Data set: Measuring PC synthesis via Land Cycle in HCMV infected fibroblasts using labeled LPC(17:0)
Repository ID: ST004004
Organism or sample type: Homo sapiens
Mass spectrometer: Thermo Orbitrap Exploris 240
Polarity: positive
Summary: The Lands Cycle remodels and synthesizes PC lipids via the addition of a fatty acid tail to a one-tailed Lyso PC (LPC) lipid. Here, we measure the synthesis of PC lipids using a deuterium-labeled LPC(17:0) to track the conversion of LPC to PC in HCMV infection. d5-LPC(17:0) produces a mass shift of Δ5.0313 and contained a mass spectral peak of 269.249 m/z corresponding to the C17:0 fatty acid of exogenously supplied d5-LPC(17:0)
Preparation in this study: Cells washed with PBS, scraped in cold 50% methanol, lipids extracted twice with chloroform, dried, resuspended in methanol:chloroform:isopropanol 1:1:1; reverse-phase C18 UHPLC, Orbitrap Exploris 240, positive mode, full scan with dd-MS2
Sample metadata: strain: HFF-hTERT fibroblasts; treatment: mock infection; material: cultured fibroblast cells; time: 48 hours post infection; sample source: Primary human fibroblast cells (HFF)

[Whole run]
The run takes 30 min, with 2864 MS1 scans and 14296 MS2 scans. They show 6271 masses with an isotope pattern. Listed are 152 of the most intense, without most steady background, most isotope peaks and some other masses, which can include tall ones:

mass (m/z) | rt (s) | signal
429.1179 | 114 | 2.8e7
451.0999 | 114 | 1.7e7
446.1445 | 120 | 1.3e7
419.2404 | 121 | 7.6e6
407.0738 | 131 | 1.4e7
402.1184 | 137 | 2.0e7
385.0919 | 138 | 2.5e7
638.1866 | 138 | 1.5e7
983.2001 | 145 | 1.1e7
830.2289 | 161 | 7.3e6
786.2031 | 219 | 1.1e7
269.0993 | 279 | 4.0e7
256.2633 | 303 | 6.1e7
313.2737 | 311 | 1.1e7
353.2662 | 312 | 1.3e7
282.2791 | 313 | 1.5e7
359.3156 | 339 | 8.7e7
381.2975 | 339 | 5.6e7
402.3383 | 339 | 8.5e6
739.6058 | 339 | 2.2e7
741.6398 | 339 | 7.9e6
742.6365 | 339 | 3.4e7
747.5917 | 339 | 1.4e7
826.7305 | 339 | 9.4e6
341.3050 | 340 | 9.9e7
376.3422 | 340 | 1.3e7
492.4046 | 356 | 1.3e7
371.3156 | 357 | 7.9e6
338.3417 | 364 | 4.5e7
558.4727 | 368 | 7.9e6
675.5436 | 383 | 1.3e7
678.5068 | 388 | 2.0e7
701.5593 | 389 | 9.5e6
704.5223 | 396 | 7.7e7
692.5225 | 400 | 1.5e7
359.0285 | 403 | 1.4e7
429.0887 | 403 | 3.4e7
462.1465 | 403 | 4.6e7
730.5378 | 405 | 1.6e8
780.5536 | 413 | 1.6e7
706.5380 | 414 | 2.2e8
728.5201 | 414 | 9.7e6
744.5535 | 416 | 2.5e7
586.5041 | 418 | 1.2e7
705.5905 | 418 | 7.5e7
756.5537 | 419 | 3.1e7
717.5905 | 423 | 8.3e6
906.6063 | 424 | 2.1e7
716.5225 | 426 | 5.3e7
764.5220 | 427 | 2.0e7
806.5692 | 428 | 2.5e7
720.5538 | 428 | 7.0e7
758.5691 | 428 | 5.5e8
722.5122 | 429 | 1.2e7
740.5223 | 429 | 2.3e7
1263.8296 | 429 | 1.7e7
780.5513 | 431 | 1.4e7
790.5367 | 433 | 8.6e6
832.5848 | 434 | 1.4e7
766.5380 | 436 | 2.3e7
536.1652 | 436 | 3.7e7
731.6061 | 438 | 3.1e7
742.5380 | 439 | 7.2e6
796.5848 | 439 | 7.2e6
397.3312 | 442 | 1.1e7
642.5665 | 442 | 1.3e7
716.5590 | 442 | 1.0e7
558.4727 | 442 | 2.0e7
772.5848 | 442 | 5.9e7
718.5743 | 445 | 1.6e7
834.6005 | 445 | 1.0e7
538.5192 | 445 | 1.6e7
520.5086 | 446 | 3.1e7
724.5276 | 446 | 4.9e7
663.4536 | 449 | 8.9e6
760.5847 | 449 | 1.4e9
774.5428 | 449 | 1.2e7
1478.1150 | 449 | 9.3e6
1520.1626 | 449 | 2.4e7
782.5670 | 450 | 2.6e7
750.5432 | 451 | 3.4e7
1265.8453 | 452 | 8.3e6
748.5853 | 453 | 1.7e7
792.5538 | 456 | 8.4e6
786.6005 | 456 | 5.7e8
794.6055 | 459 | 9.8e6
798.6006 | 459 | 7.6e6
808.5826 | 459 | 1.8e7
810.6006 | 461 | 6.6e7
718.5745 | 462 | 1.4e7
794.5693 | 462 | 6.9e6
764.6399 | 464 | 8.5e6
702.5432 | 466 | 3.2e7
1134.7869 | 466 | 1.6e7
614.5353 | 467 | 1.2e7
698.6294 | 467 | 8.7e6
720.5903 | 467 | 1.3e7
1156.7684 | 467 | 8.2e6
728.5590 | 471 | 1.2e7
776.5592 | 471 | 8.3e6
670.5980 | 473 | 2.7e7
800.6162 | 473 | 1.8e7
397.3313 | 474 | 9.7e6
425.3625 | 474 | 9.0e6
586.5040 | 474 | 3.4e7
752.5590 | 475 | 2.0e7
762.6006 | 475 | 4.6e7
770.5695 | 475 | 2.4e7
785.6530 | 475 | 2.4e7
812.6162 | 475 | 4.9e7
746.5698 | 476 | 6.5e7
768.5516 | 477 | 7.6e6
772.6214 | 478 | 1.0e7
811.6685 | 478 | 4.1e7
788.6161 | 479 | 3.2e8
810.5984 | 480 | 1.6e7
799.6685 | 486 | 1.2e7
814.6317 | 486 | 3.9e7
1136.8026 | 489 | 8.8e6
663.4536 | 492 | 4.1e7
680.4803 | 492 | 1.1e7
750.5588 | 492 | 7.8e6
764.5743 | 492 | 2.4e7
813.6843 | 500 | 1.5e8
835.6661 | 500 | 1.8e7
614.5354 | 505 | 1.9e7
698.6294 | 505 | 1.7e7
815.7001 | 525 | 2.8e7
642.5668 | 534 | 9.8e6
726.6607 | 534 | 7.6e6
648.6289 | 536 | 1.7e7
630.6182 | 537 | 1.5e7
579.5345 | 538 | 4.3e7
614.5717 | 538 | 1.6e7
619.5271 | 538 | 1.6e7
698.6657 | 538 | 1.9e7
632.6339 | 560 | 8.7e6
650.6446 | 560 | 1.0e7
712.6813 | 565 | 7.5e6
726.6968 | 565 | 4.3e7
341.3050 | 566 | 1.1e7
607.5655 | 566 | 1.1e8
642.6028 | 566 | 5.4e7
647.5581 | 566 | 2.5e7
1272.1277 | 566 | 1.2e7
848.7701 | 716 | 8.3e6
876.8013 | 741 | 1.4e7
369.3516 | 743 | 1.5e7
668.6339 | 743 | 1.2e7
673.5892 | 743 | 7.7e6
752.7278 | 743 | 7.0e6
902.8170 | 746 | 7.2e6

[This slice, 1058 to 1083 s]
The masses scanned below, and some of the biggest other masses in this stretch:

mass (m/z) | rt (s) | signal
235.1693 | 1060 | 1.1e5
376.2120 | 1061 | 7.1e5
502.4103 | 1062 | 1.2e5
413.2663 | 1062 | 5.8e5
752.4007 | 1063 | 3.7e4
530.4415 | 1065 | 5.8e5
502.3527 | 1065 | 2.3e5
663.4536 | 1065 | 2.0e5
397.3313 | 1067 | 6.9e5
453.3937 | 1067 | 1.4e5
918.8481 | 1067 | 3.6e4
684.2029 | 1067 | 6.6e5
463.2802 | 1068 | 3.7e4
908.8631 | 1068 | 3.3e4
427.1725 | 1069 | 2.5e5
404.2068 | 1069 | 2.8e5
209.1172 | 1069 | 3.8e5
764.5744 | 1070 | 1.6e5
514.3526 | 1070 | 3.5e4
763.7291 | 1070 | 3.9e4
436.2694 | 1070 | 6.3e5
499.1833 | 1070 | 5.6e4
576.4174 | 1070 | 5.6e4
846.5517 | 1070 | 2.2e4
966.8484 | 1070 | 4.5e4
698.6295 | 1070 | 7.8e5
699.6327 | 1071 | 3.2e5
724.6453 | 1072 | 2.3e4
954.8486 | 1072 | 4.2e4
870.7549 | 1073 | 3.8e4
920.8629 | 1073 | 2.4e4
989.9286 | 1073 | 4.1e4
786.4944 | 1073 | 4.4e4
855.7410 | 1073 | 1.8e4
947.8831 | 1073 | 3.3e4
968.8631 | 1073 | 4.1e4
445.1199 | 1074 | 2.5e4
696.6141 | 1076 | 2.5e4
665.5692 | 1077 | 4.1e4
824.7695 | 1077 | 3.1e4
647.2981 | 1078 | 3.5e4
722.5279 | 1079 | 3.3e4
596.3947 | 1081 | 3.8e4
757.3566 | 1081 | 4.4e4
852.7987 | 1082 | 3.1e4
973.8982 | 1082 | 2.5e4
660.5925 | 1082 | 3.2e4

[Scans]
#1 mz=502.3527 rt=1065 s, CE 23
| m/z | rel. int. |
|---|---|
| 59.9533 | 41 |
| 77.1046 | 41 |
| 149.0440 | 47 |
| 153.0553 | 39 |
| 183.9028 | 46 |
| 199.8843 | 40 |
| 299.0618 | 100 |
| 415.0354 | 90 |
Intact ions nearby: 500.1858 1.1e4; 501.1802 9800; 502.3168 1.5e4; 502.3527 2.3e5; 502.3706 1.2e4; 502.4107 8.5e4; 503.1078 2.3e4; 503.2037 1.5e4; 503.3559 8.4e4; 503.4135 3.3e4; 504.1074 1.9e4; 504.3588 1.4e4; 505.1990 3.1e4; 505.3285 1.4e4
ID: Peaks explained: 153.0553 C8H9O3+, 149.0440 C5H9O5+. Best ion formula, uncertain: C30H48NO5+. Some main peaks are unassigned, so the spectrum may be mixed.

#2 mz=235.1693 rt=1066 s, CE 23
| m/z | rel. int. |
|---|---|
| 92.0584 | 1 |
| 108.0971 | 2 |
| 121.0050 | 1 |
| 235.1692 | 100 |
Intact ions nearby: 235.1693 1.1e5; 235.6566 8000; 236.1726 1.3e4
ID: Best ion formula, uncertain: C15H23O2+. This scan alone may not settle the call.

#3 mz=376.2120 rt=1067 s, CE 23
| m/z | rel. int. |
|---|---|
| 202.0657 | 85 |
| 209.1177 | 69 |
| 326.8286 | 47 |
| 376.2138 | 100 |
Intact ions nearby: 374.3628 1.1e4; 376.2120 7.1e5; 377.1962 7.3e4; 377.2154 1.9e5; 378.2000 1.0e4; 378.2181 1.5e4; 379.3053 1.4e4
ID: Fragments: 209.1177 C12H17O3+, 202.0657 C15H8N+. Best ion formula, uncertain: C21H30NO5+. Confidence 0.56.

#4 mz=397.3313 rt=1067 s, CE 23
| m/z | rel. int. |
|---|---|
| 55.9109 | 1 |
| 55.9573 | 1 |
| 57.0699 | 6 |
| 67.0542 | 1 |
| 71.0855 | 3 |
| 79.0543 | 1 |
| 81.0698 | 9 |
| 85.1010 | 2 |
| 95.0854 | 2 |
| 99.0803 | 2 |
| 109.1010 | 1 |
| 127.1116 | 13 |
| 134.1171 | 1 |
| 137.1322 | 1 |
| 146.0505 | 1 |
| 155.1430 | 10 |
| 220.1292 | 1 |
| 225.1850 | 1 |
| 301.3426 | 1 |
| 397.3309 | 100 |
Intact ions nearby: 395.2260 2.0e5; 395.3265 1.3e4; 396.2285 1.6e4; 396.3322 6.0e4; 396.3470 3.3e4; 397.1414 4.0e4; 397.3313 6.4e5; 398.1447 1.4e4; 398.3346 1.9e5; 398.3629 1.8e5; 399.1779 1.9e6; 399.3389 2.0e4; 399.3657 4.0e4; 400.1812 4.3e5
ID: Assigned product ions: 155.1430 C10H19O+, 127.1116 C8H15O+. The ion is C24H45O4+. Confidence 0.99.
Chance of each structure for C24H46O5 [M+H-H2O]+: [2-(hydroxymethyl)-2-(octanoyloxymethyl)butyl] decanoate, CCCCCCCCCC(=O)OCC(CC)(CO)COC(=O)CCCCCCC (18%); none of these (82%)

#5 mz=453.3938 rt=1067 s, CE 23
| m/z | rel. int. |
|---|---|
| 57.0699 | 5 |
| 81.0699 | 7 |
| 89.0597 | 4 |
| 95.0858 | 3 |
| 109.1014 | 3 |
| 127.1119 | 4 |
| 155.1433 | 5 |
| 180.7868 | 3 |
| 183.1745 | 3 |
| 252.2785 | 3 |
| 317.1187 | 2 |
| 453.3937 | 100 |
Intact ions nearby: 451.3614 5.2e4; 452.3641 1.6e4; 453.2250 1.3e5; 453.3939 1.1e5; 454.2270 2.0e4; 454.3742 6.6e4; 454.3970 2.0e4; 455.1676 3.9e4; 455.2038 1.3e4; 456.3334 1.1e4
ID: Fragments: 81.0699 C6H9+, 57.0699 C4H9+. Best ion formula, uncertain: C28H53O4+. Confidence 0.82. The spectrum may be mixed.

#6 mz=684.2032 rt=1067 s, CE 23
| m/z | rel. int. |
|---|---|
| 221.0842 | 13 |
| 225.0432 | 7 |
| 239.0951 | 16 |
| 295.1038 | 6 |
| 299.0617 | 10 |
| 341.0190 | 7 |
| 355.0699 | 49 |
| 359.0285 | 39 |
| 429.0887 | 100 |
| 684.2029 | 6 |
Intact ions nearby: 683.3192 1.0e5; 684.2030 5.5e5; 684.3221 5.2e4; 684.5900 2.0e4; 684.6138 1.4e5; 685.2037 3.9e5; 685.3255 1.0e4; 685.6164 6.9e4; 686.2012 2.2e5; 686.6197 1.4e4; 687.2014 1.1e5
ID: Reads as siloxane background ion. Confidence 0.95.

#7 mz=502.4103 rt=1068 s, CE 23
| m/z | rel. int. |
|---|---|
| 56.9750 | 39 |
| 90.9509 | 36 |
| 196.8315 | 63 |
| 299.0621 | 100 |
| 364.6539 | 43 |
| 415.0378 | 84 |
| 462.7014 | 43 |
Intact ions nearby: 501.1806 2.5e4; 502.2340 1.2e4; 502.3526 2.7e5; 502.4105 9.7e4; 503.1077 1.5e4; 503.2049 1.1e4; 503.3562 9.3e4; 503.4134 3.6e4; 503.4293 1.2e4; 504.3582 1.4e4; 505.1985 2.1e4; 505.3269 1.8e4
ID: Reads as siloxane background ion. This scan alone may not settle the call. Confidence 0.93. The spectrum may be mixed.

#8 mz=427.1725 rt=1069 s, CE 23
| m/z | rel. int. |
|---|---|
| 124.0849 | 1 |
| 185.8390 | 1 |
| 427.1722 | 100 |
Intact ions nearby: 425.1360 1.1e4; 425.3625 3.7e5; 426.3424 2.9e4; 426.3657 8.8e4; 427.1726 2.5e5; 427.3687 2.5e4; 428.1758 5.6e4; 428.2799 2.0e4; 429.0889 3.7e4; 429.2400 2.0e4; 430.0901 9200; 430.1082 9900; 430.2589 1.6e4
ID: Best ion formula, uncertain: C22H28NaO7+. Another ion of the same compound would help confirm this. Confidence 0.72.

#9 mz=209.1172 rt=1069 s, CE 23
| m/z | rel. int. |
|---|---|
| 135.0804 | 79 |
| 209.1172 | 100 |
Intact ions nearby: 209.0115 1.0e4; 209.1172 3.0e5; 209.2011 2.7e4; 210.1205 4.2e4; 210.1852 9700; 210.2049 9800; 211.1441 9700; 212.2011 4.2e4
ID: Ion C12H17O3+, likely [M+H]+ of C12H16O3; structure open. Confidence 0.84.

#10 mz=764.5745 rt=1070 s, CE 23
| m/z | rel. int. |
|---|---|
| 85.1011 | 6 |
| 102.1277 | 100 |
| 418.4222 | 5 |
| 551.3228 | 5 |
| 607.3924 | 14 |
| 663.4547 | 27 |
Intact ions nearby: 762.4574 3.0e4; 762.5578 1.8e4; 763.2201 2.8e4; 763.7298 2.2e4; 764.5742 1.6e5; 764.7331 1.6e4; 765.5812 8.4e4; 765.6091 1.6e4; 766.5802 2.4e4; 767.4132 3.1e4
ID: No confident formula. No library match.

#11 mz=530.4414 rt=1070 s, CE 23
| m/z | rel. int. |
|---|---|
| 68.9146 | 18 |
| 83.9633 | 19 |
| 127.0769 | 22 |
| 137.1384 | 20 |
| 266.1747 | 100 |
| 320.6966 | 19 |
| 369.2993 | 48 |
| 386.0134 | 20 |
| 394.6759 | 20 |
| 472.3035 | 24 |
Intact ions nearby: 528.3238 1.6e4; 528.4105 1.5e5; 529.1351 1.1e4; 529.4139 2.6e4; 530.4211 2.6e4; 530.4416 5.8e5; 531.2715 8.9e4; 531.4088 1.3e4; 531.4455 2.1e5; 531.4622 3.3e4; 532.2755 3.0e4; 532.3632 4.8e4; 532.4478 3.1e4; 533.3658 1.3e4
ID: Fragments: 369.2993 C22H41O4+, 266.1747 C15H24NO3+. Best ion formula, uncertain: C30H60NO6+. Some main peaks are unassigned, so the spectrum may be mixed.

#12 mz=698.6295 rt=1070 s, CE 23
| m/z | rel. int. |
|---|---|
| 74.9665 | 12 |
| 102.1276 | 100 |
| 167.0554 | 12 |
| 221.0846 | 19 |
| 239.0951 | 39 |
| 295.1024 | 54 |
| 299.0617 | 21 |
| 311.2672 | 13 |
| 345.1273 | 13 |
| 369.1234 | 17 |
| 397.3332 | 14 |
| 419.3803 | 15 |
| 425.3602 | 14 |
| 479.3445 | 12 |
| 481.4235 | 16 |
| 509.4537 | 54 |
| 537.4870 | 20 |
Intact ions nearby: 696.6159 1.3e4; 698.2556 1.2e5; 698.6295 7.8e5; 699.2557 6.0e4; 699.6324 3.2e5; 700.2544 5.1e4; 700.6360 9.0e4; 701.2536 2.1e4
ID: The ion is C42H84NO6+. This scan alone may not settle the call.

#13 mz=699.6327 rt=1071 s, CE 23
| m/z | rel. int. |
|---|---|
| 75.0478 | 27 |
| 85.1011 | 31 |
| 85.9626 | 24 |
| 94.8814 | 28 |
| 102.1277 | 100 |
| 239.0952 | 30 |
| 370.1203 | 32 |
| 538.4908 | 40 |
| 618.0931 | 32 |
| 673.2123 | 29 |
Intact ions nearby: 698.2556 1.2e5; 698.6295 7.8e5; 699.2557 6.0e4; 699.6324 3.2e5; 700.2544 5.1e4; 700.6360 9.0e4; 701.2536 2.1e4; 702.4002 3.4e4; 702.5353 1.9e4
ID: Best ion formula, uncertain: C42H84NO6+. What was isolated is the M+1 isotope of that ion.

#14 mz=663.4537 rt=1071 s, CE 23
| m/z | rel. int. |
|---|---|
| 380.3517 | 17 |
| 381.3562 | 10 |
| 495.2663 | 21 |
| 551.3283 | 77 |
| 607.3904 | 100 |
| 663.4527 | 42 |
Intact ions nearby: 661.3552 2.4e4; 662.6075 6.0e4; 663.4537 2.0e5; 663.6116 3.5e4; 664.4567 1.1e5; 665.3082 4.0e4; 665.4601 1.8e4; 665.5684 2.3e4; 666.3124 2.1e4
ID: Precursor loses C4H8 to 607.3904. Assigned ions: 607.3904 C38H56O4P+, 551.3283 C34H48O4P+, 495.2663 C30H40O4P+. [M+H]+ of C42H63O4P, probably Tris(2,4-di-tert-butylphenyl)phosphate, CC(C)(C)c1ccc(OP(=O)(Oc2ccc(C(C)(C)C)cc2C(C)(C)C)Oc2ccc(C(C)(C)C)cc2C(C)(C)C)c(C(C)(C)C)c1. Confidence 0.78.
Chance of each structure for C42H63O4P [M+H]+: Tris(2,4-di-tert-butylphenyl)phosphate, CC(C)(C)c1ccc(OP(=O)(Oc2ccc(C(C)(C)C)cc2C(C)(C)C)Oc2ccc(C(C)(C)C)cc2C(C)(C)C)c(C(C)(C)C)c1 (78%); none of these (22%)

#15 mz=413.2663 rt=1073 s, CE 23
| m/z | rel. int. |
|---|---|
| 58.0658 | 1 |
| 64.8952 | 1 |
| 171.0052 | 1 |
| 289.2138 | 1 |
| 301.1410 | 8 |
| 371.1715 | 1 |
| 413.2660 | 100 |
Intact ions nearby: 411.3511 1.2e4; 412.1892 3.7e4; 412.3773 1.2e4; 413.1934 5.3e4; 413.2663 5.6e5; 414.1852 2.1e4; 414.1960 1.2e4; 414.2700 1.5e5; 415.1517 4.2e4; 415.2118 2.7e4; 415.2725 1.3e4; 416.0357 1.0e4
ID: [M+Na]+ of C24H38O4; a weak lead is Dioctyl Phthalate, CCCCCCCCOC(=O)c1ccccc1C(=O)OCCCCCCCC or something close to it. Confidence 0.53.

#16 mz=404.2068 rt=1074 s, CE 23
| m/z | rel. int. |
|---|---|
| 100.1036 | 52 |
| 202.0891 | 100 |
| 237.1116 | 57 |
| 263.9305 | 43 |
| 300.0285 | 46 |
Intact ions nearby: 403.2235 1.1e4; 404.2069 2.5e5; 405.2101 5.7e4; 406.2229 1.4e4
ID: Best ion formula, uncertain: C22H30NO6+. Some main peaks are unassigned, so the spectrum may be mixed.

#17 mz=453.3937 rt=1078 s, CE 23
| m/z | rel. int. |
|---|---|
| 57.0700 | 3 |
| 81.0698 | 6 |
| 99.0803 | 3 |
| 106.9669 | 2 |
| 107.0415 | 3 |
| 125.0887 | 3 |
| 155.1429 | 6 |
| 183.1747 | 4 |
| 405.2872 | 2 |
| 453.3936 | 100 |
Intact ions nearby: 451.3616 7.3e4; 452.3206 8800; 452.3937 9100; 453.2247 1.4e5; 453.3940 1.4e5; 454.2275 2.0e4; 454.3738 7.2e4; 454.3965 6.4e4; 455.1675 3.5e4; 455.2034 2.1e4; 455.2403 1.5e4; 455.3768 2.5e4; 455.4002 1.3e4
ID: Assigned ions: 155.1429 C10H19O+, 81.0698 C6H9+. Best ion formula, uncertain: C28H53O4+. Confidence 0.86.
Chance of each structure for C28H52O4 [M+H]+: didecyl cyclohexane-1,2-dicarboxylate, CCCCCCCCCCOC(=O)C1CCCCC1C(=O)OCCCCCCCCCC (20%); bis(8-methylnonyl) cyclohexane-1,2-dicarboxylate, CC(C)CCCCCCCOC(=O)C1CCCCC1C(=O)OCCCCCCCC(C)C (11%); CCCCCCCCOC(=O)C1CCCCC1C(=O)OCCCCCCCCCC(C)C (9%); CC(C)CCCCCCCCCOC(=O)C1CCCCC1C(=O)OCCCCCC(C)C (9%); CC(C)CCCCCCCCCCOC(=O)C1CCCCC1C(=O)OCCCCC(C)C (7%); none of these (44%)

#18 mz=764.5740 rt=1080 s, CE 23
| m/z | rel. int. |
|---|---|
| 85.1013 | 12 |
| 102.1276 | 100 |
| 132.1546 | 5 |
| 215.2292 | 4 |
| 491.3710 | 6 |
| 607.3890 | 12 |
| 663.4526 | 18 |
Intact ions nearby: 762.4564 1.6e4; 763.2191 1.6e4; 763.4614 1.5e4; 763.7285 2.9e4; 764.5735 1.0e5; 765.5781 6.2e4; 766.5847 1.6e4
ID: No confident formula. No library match.

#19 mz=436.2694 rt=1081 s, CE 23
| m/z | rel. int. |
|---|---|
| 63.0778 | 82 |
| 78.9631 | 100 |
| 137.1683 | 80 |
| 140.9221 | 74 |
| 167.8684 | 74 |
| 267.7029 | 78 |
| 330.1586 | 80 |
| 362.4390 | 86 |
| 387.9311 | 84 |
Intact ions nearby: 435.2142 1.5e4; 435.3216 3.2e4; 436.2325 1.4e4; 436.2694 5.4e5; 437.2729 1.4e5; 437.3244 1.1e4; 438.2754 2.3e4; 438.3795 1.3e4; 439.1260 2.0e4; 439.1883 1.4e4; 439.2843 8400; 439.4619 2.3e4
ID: Best ion formula, uncertain: C24H38NO6+. This scan alone may not settle the call. Some main peaks are unassigned, so the spectrum may be mixed.

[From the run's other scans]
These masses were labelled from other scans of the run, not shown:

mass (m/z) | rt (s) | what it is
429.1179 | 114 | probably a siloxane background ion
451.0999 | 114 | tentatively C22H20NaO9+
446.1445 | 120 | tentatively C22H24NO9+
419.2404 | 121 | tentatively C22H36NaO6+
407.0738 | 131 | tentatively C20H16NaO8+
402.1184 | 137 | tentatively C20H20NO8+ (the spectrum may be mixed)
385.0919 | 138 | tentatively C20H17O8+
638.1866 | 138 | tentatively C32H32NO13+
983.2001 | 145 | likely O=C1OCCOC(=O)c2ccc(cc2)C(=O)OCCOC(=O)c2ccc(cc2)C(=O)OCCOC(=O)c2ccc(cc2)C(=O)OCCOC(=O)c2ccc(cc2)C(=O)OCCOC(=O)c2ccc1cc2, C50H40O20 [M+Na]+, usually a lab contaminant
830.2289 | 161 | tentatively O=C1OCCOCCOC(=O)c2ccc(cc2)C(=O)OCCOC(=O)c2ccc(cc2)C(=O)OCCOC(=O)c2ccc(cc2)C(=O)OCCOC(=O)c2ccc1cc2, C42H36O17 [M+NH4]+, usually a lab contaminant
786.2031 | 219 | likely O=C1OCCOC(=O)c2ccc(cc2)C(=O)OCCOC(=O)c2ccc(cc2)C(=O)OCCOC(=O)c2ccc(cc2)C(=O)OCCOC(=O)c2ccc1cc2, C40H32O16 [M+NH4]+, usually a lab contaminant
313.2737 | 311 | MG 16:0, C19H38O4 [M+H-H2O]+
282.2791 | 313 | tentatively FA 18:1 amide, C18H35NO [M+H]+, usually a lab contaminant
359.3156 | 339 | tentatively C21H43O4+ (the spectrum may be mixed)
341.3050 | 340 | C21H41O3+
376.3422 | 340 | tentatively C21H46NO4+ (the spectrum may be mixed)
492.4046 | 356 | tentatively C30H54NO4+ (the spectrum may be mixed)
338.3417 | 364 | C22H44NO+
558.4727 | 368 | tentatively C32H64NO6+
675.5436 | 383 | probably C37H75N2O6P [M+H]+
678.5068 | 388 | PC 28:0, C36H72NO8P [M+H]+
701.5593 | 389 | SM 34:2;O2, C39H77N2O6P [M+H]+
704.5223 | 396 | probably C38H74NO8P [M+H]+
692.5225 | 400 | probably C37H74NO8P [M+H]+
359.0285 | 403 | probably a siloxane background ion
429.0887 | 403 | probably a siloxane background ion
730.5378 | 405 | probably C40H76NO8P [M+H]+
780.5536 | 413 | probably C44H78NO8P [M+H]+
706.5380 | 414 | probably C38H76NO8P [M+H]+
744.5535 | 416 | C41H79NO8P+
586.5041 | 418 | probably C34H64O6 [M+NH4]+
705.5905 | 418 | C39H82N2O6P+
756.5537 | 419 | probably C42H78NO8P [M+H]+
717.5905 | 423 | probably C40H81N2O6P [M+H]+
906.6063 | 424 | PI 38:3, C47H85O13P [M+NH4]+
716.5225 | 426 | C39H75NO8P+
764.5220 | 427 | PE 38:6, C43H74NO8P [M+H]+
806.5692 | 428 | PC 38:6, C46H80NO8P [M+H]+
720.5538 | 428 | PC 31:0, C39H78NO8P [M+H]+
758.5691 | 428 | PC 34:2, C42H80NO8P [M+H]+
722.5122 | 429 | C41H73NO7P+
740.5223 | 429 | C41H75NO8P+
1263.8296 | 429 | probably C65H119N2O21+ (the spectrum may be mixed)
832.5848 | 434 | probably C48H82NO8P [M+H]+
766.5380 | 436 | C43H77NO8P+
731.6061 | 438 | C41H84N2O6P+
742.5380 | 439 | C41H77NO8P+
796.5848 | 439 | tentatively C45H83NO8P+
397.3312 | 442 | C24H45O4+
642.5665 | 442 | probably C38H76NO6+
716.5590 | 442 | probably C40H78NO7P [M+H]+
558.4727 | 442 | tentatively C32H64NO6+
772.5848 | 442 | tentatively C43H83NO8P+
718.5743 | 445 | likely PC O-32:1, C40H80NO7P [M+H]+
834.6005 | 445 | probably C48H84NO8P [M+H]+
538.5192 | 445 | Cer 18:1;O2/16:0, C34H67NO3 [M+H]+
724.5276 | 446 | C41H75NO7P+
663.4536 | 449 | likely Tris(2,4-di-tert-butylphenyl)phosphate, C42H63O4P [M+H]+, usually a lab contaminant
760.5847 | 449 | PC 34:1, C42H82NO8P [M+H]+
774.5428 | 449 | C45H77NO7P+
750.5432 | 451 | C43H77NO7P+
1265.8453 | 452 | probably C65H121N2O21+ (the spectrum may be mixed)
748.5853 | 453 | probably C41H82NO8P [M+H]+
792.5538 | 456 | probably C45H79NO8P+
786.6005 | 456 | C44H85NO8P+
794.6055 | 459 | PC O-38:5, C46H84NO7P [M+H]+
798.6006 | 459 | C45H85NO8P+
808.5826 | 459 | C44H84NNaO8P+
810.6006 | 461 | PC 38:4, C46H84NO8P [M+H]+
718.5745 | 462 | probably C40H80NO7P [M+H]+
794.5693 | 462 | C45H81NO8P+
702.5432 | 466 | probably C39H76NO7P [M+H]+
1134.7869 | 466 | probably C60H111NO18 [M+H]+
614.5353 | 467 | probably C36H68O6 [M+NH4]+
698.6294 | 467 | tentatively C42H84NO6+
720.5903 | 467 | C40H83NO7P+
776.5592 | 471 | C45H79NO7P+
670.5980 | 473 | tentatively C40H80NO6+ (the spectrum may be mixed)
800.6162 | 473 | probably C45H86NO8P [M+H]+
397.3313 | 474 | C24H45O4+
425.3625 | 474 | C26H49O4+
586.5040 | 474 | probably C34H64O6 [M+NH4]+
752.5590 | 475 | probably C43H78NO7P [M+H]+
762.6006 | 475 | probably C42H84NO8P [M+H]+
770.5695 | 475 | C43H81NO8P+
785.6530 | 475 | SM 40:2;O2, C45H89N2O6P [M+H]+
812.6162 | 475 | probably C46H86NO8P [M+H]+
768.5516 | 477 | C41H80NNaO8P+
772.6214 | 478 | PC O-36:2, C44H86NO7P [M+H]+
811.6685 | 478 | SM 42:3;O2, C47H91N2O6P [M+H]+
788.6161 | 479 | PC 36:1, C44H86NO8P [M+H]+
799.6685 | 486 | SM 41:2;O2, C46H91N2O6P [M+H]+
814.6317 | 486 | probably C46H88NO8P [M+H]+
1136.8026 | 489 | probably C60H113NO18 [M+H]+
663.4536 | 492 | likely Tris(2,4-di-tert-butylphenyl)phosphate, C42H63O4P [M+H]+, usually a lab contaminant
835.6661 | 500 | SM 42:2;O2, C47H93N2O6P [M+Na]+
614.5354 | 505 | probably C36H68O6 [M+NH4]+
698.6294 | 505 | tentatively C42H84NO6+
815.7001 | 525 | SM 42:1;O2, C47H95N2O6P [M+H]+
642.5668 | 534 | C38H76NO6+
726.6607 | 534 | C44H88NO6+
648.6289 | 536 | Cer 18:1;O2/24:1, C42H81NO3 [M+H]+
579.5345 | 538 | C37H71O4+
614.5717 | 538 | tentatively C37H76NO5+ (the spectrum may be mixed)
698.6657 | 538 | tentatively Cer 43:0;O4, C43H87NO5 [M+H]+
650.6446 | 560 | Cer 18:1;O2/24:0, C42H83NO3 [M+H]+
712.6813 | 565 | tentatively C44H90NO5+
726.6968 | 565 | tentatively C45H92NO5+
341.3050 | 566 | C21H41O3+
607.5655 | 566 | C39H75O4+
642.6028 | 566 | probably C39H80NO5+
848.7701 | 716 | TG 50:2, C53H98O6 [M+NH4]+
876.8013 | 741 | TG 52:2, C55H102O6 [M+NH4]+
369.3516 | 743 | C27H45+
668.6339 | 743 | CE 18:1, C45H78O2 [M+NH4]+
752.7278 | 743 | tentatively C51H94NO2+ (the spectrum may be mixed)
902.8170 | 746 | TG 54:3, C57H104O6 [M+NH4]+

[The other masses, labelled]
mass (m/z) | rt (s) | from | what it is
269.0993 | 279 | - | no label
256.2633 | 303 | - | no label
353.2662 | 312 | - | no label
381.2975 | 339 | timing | probably [M+Na]+ of the molecule that gives 359.3156 (tentatively C21H42O4)
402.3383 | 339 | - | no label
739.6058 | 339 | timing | probably [2M+Na]+ of the molecule that gives 359.3156 (tentatively C21H42O4)
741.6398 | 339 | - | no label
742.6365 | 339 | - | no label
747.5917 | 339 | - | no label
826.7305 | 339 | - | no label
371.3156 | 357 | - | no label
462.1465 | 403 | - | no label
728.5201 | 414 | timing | probably [M+Na]+ of the molecule that gives 706.5380 (C38H76NO8P)
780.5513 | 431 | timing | probably [M+Na]+ of the molecule that gives 758.5691 (PC 34:2)
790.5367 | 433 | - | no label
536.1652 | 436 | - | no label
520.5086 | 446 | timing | probably [M+H-H2O]+ of the molecule that gives 538.5192 (Cer 18:1;O2/16:0)
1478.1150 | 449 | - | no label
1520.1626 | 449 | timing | probably [2M+H]+ of the molecule that gives 760.5847 (PC 34:1)
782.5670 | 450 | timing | probably [M+Na]+ of the molecule that gives 760.5847 (PC 34:1)
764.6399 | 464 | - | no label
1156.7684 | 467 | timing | probably [M+Na]+ of the molecule that gives 1134.7869 (C60H111NO18)
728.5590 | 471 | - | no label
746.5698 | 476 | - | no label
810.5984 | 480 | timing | probably [M+Na]+ of the molecule that gives 788.6161 (PC 36:1)
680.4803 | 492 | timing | probably [M+NH4]+ of the molecule that gives 663.4536 (likely Tris(2,4-di-tert-butylphenyl)phosphate), usually a lab contaminant
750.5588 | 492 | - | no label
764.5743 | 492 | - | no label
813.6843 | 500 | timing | probably [M+H]+ of the molecule that gives 835.6661 (SM 42:2;O2)
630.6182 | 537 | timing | probably [M+H-H2O]+ of the molecule that gives 648.6289 (Cer 18:1;O2/24:1)
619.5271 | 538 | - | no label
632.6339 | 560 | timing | probably [M+H-H2O]+ of the molecule that gives 650.6446 (Cer 18:1;O2/24:0)
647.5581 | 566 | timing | probably [M+Na]+ of the molecule that gives 642.6028 (C39H76O5)
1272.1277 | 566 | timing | probably [2M+Na]+ of the molecule that gives 642.6028 (C39H76O5)
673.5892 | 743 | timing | probably [M+Na]+ of the molecule that gives 668.6339 (CE 18:1)
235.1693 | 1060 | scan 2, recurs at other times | tentatively C15H23O2+ (perhaps background, or a peak's tail)
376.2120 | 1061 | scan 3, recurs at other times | tentatively C21H30NO5+ (perhaps background, or a peak's tail)
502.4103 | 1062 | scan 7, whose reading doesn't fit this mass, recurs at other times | no label (perhaps background, or a peak's tail)
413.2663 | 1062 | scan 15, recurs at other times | tentatively Dioctyl Phthalate or an isomer, C24H38O4 [M+Na]+, usually a lab contaminant (perhaps background, or a peak's tail)
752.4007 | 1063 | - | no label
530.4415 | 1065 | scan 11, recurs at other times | tentatively C30H60NO6+ (the spectrum may be mixed) (perhaps background, or a peak's tail)
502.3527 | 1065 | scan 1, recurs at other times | tentatively C30H48NO5+ (the spectrum may be mixed) (perhaps background, or a peak's tail)
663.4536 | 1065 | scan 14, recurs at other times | likely Tris(2,4-di-tert-butylphenyl)phosphate, C42H63O4P [M+H]+, usually a lab contaminant (perhaps background, or a peak's tail)
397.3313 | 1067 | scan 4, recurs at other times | C24H45O4+ (perhaps background, or a peak's tail)
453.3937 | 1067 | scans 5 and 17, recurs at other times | tentatively C28H53O4+ (the spectrum may be mixed) (perhaps background, or a peak's tail)
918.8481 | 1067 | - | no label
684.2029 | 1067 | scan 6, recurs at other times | probably a siloxane background ion (perhaps background, or a peak's tail)
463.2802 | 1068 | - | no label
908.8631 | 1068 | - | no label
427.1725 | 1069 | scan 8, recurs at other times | tentatively C22H28NaO7+ (perhaps background, or a peak's tail)
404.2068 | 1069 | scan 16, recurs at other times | tentatively C22H30NO6+ (the spectrum may be mixed) (perhaps background, or a peak's tail)
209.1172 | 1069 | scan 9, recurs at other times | probably C12H16O3 [M+H]+ (perhaps background, or a peak's tail)
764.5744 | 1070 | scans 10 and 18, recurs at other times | no label (perhaps background, or a peak's tail)
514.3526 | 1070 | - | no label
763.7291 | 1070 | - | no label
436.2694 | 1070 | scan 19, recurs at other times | tentatively C24H38NO6+ (the spectrum may be mixed) (perhaps background, or a peak's tail)
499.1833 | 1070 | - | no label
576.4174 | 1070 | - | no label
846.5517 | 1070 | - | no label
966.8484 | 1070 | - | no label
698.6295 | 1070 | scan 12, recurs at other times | probably C42H84NO6+ (perhaps background, or a peak's tail)
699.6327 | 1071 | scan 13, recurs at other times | perhaps an isotope peak of C42H84NO6+ (perhaps background, or a peak's tail)
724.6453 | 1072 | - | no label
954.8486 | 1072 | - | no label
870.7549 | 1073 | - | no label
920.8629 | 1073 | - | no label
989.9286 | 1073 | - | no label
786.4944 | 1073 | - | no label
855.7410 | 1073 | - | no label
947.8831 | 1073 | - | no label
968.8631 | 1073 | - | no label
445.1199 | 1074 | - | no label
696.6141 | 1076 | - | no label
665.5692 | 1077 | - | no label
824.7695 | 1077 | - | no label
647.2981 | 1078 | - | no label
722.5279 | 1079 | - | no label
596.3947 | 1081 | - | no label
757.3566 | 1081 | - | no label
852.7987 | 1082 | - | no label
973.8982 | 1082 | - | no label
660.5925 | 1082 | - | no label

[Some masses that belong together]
- At 339 s, 3 masses probably come from one molecule, C21H42O4: 359.3156 [M+H]+, 381.2975 [M+Na]+ and 739.6058 [2M+Na]+.
- At 414 s, 2 masses probably come from one molecule, C38H76NO8P: 706.5380 [M+H]+ and 728.5201 [M+Na]+.
- At 428 s, 2 masses probably come from one molecule, PC 34:2 (C42H80NO8P): 758.5691 [M+H]+ and 780.5513 [M+Na]+.
- At 445 s, 2 masses probably come from one molecule, Cer 18:1;O2/16:0 (C34H67NO3): 538.5192 [M+H]+ and 520.5086 [M+H-H2O]+.
- At 449 s, 3 masses probably come from one molecule, PC 34:1 (C42H82NO8P): 760.5847 [M+H]+, 782.5670 [M+Na]+ and 1520.1626 [2M+H]+.
- At 466 s, 2 masses probably come from one molecule, C60H111NO18: 1134.7869 [M+H]+ and 1156.7684 [M+Na]+.
- At 479 s, 2 masses probably come from one molecule, PC 36:1 (C44H86NO8P): 788.6161 [M+H]+ and 810.5984 [M+Na]+.
- At 492 s, 2 masses probably come from one molecule, likely Tris(2,4-di-tert-butylphenyl)phosphate (C42H63O4P), usually a lab contaminant: 663.4536 [M+H]+ and 680.4803 [M+NH4]+.
- At 500 s, 2 masses probably come from one molecule, SM 42:2;O2 (C47H93N2O6P): 835.6661 [M+Na]+ and 813.6843 [M+H]+.
- At 536 s, 2 masses probably come from one molecule, Cer 18:1;O2/24:1 (C42H81NO3): 648.6289 [M+H]+ and 630.6182 [M+H-H2O]+.
- At 560 s, 2 masses probably come from one molecule, Cer 18:1;O2/24:0 (C42H83NO3): 650.6446 [M+H]+ and 632.6339 [M+H-H2O]+.
- At 566 s, 3 masses probably come from one molecule, C39H76O5: 642.6028 [M+NH4]+, 647.5581 [M+Na]+ and 1272.1277 [2M+Na]+.
- At 743 s, 2 masses probably come from one molecule, CE 18:1 (C45H78O2): 668.6339 [M+NH4]+ and 673.5892 [M+Na]+.